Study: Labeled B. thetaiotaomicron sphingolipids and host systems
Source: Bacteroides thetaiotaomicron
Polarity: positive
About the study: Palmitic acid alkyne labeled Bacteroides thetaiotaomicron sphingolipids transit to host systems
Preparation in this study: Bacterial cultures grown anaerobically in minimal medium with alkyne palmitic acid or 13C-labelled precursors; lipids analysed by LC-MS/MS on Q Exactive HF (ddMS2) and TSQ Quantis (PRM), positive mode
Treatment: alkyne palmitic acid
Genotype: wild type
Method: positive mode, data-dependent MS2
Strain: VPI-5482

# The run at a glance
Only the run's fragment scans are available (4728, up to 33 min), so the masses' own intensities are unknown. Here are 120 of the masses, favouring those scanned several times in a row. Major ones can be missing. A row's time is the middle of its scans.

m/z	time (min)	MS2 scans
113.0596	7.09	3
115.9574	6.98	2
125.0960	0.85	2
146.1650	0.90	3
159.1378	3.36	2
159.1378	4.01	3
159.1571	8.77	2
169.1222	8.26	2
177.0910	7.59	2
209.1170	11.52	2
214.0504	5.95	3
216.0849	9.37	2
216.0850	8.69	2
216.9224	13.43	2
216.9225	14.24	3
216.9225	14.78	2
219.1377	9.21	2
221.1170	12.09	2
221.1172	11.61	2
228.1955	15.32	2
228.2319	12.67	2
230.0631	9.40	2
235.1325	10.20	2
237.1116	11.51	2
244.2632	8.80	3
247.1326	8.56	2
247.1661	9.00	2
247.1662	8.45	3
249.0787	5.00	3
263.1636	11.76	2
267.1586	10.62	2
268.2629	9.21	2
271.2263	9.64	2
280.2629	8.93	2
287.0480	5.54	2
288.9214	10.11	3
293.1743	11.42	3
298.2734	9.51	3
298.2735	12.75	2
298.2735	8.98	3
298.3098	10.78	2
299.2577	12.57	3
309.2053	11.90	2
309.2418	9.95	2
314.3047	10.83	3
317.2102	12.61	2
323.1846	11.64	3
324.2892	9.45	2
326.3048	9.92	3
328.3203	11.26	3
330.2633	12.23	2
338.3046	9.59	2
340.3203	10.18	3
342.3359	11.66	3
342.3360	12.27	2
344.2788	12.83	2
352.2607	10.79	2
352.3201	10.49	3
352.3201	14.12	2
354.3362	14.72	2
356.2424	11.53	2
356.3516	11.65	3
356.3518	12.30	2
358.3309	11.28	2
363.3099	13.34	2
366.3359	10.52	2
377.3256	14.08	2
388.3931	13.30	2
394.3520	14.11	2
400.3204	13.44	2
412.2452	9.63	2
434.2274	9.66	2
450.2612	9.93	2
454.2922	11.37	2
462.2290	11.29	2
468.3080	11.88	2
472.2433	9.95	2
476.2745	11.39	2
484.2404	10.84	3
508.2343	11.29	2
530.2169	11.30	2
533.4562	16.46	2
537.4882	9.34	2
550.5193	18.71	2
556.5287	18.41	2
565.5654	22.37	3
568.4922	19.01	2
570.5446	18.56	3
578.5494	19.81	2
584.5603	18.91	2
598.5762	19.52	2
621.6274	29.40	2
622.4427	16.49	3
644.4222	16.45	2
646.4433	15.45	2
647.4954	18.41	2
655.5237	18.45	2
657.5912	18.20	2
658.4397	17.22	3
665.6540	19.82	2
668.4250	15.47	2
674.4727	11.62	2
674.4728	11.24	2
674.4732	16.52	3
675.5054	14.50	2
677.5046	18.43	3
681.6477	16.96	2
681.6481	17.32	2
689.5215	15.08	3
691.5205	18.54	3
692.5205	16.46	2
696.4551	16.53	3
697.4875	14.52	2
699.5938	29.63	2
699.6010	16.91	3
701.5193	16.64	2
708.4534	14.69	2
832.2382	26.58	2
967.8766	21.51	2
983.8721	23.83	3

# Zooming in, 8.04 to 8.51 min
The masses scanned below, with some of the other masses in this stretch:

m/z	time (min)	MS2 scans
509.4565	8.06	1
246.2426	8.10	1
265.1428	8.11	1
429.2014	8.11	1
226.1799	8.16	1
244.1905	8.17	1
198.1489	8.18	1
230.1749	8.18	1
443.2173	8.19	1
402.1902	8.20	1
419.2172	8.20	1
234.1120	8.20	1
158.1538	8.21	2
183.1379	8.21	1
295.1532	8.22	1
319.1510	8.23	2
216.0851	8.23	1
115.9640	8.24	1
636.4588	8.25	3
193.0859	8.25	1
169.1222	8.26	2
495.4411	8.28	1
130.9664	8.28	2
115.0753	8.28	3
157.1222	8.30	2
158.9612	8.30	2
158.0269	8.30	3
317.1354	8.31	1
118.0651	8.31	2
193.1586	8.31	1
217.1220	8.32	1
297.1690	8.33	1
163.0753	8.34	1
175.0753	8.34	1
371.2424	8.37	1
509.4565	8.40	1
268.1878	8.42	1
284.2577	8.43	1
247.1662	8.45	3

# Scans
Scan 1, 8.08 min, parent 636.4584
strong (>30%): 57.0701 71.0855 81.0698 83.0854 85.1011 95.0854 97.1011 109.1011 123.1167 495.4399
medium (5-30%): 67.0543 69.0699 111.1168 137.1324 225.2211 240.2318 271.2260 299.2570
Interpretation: phosphatidylethanolamine; PE 28:0; C33H66NO8P; [M+H]+. Only the total of carbons and double bonds is known.
Annotated peaks:
- 57.0701 C4H9+
- 67.0543 C5H7+
- 69.0699 C5H9+
- 71.0855 C5H11+
- 81.0698 C6H9+
- 83.0854 C6H11+
- 85.1011 C6H13+
- 95.0854 C7H11+
- 97.1011 C7H13+
- 109.1011 C8H13+
- 111.1168 C8H15+
- 123.1167 C9H15+
- 137.1324 C10H17+
- 225.2211 C15H29O+
- 240.2318 C15H30NO+
- 271.2260 C16H31O3+
- 299.2570 C18H35O3+
- 495.4399 C31H59O4+ loss of C2H8NO4P

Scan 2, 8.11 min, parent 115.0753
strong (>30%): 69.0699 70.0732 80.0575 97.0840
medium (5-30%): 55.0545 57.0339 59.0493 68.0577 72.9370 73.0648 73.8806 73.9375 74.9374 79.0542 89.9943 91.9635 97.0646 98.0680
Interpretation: Ion C6H11O2+, likely [M+H]+ of C6H10O2; structure open.

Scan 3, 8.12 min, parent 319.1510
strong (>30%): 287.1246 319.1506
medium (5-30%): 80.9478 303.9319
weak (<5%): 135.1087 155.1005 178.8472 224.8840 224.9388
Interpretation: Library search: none. No formula scored well. Precursor loses CH4O to 287.1246.

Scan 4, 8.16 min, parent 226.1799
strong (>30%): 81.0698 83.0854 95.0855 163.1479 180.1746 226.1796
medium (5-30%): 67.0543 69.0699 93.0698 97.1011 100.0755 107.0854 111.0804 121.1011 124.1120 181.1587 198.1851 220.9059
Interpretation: Ion formula C13H24NO2+; adduct and structure open.
Annotated peaks:
- 67.0543 C5H7+ loss of C8H17NO2
- 69.0699 C5H9+ loss of C8H15NO2
- 81.0698 C6H9+ loss of C7H15NO2
- 83.0854 C6H11+ loss of C7H13NO2
- 93.0698 C7H9+ loss of C6H15NO2
- 95.0855 C7H11+ loss of C6H13NO2
- 97.1011 C7H13+ loss of C6H11NO2
- 100.0755 C5H10NO+ loss of C8H14O
- 107.0854 C8H11+ loss of C5H13NO2
- 111.0804 C7H11O+ loss of C6H13NO
- 121.1011 C9H13+ loss of C4H11NO2
- 124.1120 C8H14N+ loss of C5H10O2
- 163.1479 C12H19+ loss of CH5NO2
- 180.1746 C12H22N+ loss of CH2O2
- 181.1587 C12H21O+ loss of CH3NO
- 198.1851 C12H24NO+ loss of CO
- 226.1796 C13H24NO2+ (precursor)

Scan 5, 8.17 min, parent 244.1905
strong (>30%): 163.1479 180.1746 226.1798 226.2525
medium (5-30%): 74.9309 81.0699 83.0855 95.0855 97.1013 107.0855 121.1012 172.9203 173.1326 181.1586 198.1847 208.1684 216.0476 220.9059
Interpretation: Ion C13H26NO3+, likely [M+H]+ of C13H25NO3; structure open. Class: Fatty Acyls.
Structure candidates for C13H25NO3 [M+H]+, most likely first:
- 13-amino-13-oxotridecanoic acid, NC(=O)CCCCCCCCCCCC(=O)O (in silico), p=0.21
- none of these, p=0.79
Annotated peaks:
- 81.0699 C6H9+ loss of C7H17NO3
- 83.0855 C6H11+ loss of C7H15NO3
- 95.0855 C7H11+ loss of C6H15NO3
- 97.1013 C7H13+ loss of C6H13NO3
- 107.0855 C8H11+
- 121.1012 C9H13+
- 163.1479 C12H19+
- 173.1326 C13H17+
- 180.1746 C12H22N+ loss of CH2O2 + H2O
- 181.1586 C12H21O+ loss of CH5NO2
- 198.1847 C12H24NO+ loss of CH2O2
- 208.1684 C13H22NO+ loss of 2 H2O
- 226.1798 C13H24NO2+ loss of H2O

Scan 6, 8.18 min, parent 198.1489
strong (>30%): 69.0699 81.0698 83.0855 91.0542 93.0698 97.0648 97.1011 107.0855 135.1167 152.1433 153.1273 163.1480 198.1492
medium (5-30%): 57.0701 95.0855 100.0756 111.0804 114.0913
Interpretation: Ion formula C11H20NO2+; adduct and structure open.
Annotated peaks:
- 57.0701 C4H9+ loss of C7H11NO2
- 69.0699 C5H9+ loss of C6H11NO2
- 81.0698 C6H9+ loss of C5H11NO2
- 83.0855 C6H11+ loss of C5H9NO2
- 91.0542 C7H7+
- 93.0698 C7H9+ loss of C4H11NO2
- 95.0855 C7H11+ loss of C4H9NO2
- 97.0648 C6H9O+ loss of C5H11NO
- 97.1011 C7H13+ loss of C4H7NO2
- 100.0756 C5H10NO+ loss of C6H10O
- 107.0855 C8H11+ loss of C3H9NO2
- 111.0804 C7H11O+ loss of C4H9NO
- 114.0913 C6H12NO+ loss of C5H8O
- 135.1167 C10H15+ loss of CH5NO2
- 152.1433 C10H18N+ loss of CH2O2
- 153.1273 C10H17O+ loss of CH3NO
- 198.1492 C11H20NO2+ (precursor)

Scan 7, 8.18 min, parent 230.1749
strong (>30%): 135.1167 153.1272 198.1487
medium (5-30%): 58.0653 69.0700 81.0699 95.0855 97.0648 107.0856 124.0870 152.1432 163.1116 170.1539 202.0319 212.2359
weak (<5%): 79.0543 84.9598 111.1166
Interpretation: Ion C12H24NO3+, likely [M+H]+ of C12H23NO3; structure open. Class: Fatty Acyls.
Annotated peaks:
- 58.0653 C3H8N+ loss of C9H16O3
- 69.0700 C5H9+ loss of C7H15NO3
- 79.0543 C6H7+
- 81.0699 C6H9+ loss of C6H15NO3
- 95.0855 C7H11+ loss of C5H13NO3
- 97.0648 C6H9O+ loss of C6H15NO2
- 107.0856 C8H11+
- 111.1166 C8H15+ loss of C4H9NO3
- 135.1167 C10H15+
- 152.1432 C10H18N+ loss of C2H6O3
- 153.1272 C10H17O+ loss of C2H7NO2
- 163.1116 C11H15O+
- 170.1539 C10H20NO+ loss of C2H4O2
- 198.1487 C11H20NO2+ loss of CH4O

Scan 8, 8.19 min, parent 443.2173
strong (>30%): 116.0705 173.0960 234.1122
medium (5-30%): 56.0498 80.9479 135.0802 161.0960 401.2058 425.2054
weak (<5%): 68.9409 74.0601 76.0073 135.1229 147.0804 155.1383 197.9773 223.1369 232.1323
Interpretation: Ion formula C24H31N2O6+; adduct and structure open. Class: Benzene and substituted derivatives.
Annotated peaks:
- 56.0498 C3H6N+
- 74.0601 C3H8NO+
- 116.0705 C5H10NO2+
- 135.0802 C9H11O+
- 161.0960 C11H13O+
- 173.0960 C12H13O+
- 232.1323 C14H18NO2+
- 234.1122 C13H16NO3+
- 401.2058 C22H29N2O5+ loss of C2H2O
- 425.2054 C24H29N2O5+ loss of H2O

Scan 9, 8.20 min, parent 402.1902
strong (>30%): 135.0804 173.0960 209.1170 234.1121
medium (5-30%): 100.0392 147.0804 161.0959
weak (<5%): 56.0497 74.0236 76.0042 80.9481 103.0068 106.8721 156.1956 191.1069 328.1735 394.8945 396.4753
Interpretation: Ion C22H28NO6+, likely [M+H]+ of C22H27NO6; structure open. Class: Benzene and substituted derivatives.
Structure candidates for C22H27NO6 [M+H]+, most likely first:
- CC(C)(c1ccc(OCC(O)CO)cc1)c1ccc(OCC2CNC(=O)O2)cc1 (in silico), p=0.22
- none of these, p=0.78
Annotated peaks:
- 56.0497 C3H6N+
- 100.0392 C4H6NO2+
- 135.0804 C9H11O+
- 147.0804 C10H11O+
- 161.0959 C11H13O+
- 173.0960 C12H13O+
- 209.1170 C12H17O3+ loss of C10H11NO3
- 234.1121 C13H16NO3+ loss of C9H12O3

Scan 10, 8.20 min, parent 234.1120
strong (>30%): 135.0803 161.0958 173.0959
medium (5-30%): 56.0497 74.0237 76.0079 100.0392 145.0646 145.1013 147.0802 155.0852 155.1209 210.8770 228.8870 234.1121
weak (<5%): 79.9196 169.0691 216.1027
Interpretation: Ion formula C13H16NO3+; adduct and structure open.
Annotated peaks:
- 56.0497 C3H6N+ loss of C10H10O3
- 74.0237 C2H4NO2+ loss of C11H12O
- 100.0392 C4H6NO2+ loss of C9H10O
- 135.0803 C9H11O+ loss of C4H5NO2
- 145.0646 C10H9O+ loss of C3H7NO2
- 145.1013 C11H13+ loss of C2H3NO3
- 147.0802 C10H11O+ loss of C3H5NO2
- 155.0852 C12H11+ loss of CH5NO3
- 161.0958 C11H13O+ loss of C2H3NO2
- 173.0959 C12H13O+ loss of CH3NO2
- 234.1121 C13H16NO3+ (precursor)

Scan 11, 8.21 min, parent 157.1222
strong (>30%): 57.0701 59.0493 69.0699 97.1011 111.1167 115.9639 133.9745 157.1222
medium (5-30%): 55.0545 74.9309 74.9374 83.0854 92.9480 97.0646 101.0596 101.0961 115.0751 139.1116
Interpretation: Ion C9H17O2+, likely [M+H]+ of C9H16O2; structure open.
Annotated peaks:
- 55.0545 C4H7+ loss of C5H10O2
- 57.0701 C4H9+ loss of C5H8O2
- 59.0493 C3H7O+ loss of C6H10O
- 69.0699 C5H9+ loss of C4H8O2
- 83.0854 C6H11+ loss of C3H6O2
- 97.0646 C6H9O+ loss of C3H8O
- 97.1011 C7H13+ loss of C2H4O2
- 101.0596 C5H9O2+ loss of C4H8
- 101.0961 C6H13O+ loss of C3H4O
- 111.1167 C8H15+ loss of CH2O2
- 115.0751 C6H11O2+ loss of C3H6
- 139.1116 C9H15O+ loss of H2O
- 157.1222 C9H17O2+ (precursor)

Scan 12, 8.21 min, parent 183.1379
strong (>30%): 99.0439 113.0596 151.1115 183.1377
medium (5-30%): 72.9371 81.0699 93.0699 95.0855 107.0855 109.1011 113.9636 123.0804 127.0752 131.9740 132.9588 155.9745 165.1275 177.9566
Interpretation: Ion C11H19O2+, likely [M+H]+ of C11H18O2; structure open.
Annotated peaks:
- 81.0699 C6H9+ loss of C5H10O2
- 93.0699 C7H9+ loss of C4H10O2
- 95.0855 C7H11+ loss of C4H8O2
- 99.0439 C5H7O2+ loss of C6H12
- 107.0855 C8H11+ loss of C3H8O2
- 109.1011 C8H13+ loss of C3H6O2
- 113.0596 C6H9O2+ loss of C5H10
- 123.0804 C8H11O+ loss of C3H8O
- 127.0752 C7H11O2+ loss of C4H8
- 151.1115 C10H15O+ loss of CH4O
- 165.1275 C11H17O+ loss of H2O
- 183.1377 C11H19O2+ (precursor)

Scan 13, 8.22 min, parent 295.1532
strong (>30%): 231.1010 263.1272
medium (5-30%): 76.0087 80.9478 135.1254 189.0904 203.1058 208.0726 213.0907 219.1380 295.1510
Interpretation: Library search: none. Candidate ion formulas, none certain: C16H23O5+, score 0.41. Precursor loses CH4O to 263.1272.

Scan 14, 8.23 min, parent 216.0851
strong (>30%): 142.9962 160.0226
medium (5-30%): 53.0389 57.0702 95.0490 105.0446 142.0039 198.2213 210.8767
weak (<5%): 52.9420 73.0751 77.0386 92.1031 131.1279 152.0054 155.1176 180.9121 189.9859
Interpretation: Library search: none. No formula scored well. Precursor loses C4H8 to 160.0226. By mass alone: 105.0446 C6H5N2+, 95.0490 C6H7O+, 57.0702 C4H9+, 53.0389 C4H5+.

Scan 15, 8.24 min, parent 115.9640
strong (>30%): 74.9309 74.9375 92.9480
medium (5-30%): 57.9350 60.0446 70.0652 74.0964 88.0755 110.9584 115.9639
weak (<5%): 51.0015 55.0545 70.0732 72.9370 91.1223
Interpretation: Likely inorganic or metal-containing ion.

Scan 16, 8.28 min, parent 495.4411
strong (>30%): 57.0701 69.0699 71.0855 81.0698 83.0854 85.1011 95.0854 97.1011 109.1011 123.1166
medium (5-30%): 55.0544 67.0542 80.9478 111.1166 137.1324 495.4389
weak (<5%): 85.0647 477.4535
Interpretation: Ion C31H59O4+, likely [M+H-H2O]+ of C31H60O5; structure open. Class: Glycerolipids.
Annotated peaks:
- 55.0544 C4H7+
- 57.0701 C4H9+
- 67.0542 C5H7+
- 69.0699 C5H9+
- 71.0855 C5H11+
- 81.0698 C6H9+
- 83.0854 C6H11+
- 85.1011 C6H13+
- 95.0854 C7H11+
- 97.1011 C7H13+
- 109.1011 C8H13+
- 111.1166 C8H15+
- 123.1166 C9H15+
- 137.1324 C10H17+
- 495.4389 C31H59O4+ (precursor)

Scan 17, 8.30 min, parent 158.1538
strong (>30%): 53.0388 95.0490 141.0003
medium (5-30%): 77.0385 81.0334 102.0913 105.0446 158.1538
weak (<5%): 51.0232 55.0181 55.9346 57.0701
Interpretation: Tentative composition C9H20NO+. Much of the strong signal is not assigned to this ion.

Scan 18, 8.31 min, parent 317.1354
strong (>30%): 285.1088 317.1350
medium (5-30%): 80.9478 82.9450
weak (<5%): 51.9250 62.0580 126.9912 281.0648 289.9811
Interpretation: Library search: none. Candidate ion formulas, none certain: C11H26O8P+, score 0.14. Precursor loses CH4O to 285.1088.

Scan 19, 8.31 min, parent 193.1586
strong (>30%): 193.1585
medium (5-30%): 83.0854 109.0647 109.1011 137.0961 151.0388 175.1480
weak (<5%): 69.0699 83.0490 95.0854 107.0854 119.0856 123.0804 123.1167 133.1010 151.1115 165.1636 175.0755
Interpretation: Ion formula C13H21O+; adduct and structure open.
Annotated peaks:
- 69.0699 C5H9+ loss of C8H12O
- 83.0490 C5H7O+ loss of C8H14
- 83.0854 C6H11+ loss of C7H10O
- 95.0854 C7H11+ loss of C6H10O
- 107.0854 C8H11+ loss of C5H10O
- 109.0647 C7H9O+ loss of C6H12
- 109.1011 C8H13+ loss of C5H8O
- 119.0856 C9H11+ loss of C4H10O
- 123.0804 C8H11O+ loss of C5H10
- 123.1167 C9H15+ loss of C4H6O
- 133.1010 C10H13+ loss of C3H8O
- 137.0961 C9H13O+ loss of C4H8
- 151.1115 C10H15O+ loss of C3H6
- 165.1636 C12H21+ loss of CO
- 175.1480 C13H19+ loss of H2O
- 193.1585 C13H21O+ (precursor)

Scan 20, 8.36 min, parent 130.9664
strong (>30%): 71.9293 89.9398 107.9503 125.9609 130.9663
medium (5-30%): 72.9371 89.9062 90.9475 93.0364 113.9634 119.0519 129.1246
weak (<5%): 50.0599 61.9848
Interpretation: Likely inorganic or metal-containing ion.

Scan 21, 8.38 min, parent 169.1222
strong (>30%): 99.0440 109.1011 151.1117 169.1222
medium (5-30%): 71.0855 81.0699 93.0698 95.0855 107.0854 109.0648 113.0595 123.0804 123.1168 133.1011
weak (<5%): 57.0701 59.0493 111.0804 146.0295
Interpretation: Ion formula C10H17O2+; adduct and structure open.
Annotated peaks:
- 57.0701 C4H9+ loss of C6H8O2
- 59.0493 C3H7O+ loss of C7H10O
- 71.0855 C5H11+ loss of C5H6O2
- 81.0699 C6H9+ loss of C4H8O2
- 93.0698 C7H9+ loss of C3H8O2
- 95.0855 C7H11+ loss of C3H6O2
- 99.0440 C5H7O2+ loss of C5H10
- 107.0854 C8H11+ loss of C2H6O2
- 109.0648 C7H9O+ loss of C3H8O
- 109.1011 C8H13+ loss of C2H4O2
- 113.0595 C6H9O2+ loss of C4H8
- 123.0804 C8H11O+ loss of C2H6O
- 123.1168 C9H15+ loss of CH2O2
- 133.1011 C10H13+ loss of 2 H2O
- 151.1117 C10H15O+ loss of H2O
- 169.1222 C10H17O2+ (precursor)

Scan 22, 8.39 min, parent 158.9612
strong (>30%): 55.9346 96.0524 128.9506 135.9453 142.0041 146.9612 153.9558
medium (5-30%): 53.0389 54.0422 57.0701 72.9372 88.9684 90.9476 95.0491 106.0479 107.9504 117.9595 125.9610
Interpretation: Likely inorganic or metal-containing ion.

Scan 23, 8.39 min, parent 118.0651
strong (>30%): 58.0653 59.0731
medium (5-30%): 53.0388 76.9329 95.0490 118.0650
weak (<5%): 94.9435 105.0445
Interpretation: Ion formula C8H8N+; adduct and structure open.

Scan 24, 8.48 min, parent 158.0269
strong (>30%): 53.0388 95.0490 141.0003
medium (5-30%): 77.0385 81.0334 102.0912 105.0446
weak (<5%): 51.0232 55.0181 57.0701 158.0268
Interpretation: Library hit: Benzenesulfonamide; C6H7NO2S; [M+H]+; N=S(=O)(O)c1ccccc1. Regioisomers cannot be ruled out by MS2.
Annotated peaks:
- 53.0388 C4H5+ loss of C2H3NO2S
- 55.0181 C3H3O+ loss of C3H5NOS
- 77.0385 C6H5+ phenyl
- 81.0334 C5H5O+ loss of CH3NOS
- 95.0490 C6H7O+ loss of HNOS
- 141.0003 C6H5O2S+ loss of NH3
- 158.0268 C6H8NO2S+ (precursor)

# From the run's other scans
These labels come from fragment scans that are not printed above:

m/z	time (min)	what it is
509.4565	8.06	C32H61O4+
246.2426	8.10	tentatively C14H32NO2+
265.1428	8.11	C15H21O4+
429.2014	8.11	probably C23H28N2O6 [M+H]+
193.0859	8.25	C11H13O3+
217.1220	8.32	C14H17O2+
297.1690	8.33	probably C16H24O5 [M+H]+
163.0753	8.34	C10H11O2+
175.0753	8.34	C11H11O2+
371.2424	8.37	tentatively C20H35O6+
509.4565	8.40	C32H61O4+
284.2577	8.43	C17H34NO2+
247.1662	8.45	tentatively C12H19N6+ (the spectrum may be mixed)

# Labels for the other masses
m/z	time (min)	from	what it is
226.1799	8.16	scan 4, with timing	probably [M+H-H2O]+ of the molecule that gives 244.1905 (C13H25NO3)
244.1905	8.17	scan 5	probably C13H25NO3 [M+H]+
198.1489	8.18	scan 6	C11H20NO2+
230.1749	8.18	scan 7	probably C12H23NO3 [M+H]+
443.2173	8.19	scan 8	C24H31N2O6+
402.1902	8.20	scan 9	probably C22H27NO6 [M+H]+
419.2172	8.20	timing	probably [M+NH4]+ of the molecule that gives 402.1902 (C22H27NO6)
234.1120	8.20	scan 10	C13H16NO3+
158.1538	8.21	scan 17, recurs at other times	tentatively C9H20NO+ (the spectrum may be mixed) (perhaps background, or a peak's tail)
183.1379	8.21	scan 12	probably C11H18O2 [M+H]+
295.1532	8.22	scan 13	unknown
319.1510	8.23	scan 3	unknown
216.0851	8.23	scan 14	unknown
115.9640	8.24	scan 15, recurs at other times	probably an inorganic or metal-containing ion (perhaps background, or a peak's tail)
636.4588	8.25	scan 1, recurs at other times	PE 28:0, C33H66NO8P [M+H]+ (perhaps background, or a peak's tail)
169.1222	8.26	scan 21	C10H17O2+
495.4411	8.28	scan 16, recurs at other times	probably C31H60O5 [M+H-H2O]+ (perhaps background, or a peak's tail)
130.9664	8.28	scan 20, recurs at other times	probably an inorganic or metal-containing ion (perhaps background, or a peak's tail)
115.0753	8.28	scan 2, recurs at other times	probably C6H10O2 [M+H]+ (perhaps background, or a peak's tail)
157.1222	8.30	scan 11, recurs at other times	probably C9H16O2 [M+H]+ (perhaps background, or a peak's tail)
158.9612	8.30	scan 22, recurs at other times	probably an inorganic or metal-containing ion (perhaps background, or a peak's tail)
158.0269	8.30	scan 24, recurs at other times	putatively Benzenesulfonamide, C6H7NO2S [M+H]+ (perhaps background, or a peak's tail)
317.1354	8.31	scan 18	unknown
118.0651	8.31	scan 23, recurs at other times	probably C8H8N+ (perhaps background, or a peak's tail)
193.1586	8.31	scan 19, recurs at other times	C13H21O+ (perhaps background, or a peak's tail)
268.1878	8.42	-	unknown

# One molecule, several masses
- At 8.17 min, 2 masses probably come from one molecule, C13H25NO3: 244.1905 [M+H]+ and 226.1799 [M+H-H2O]+.
- At 8.20 min, 2 masses probably come from one molecule, C22H27NO6: 402.1902 [M+H]+ and 419.2172 [M+NH4]+.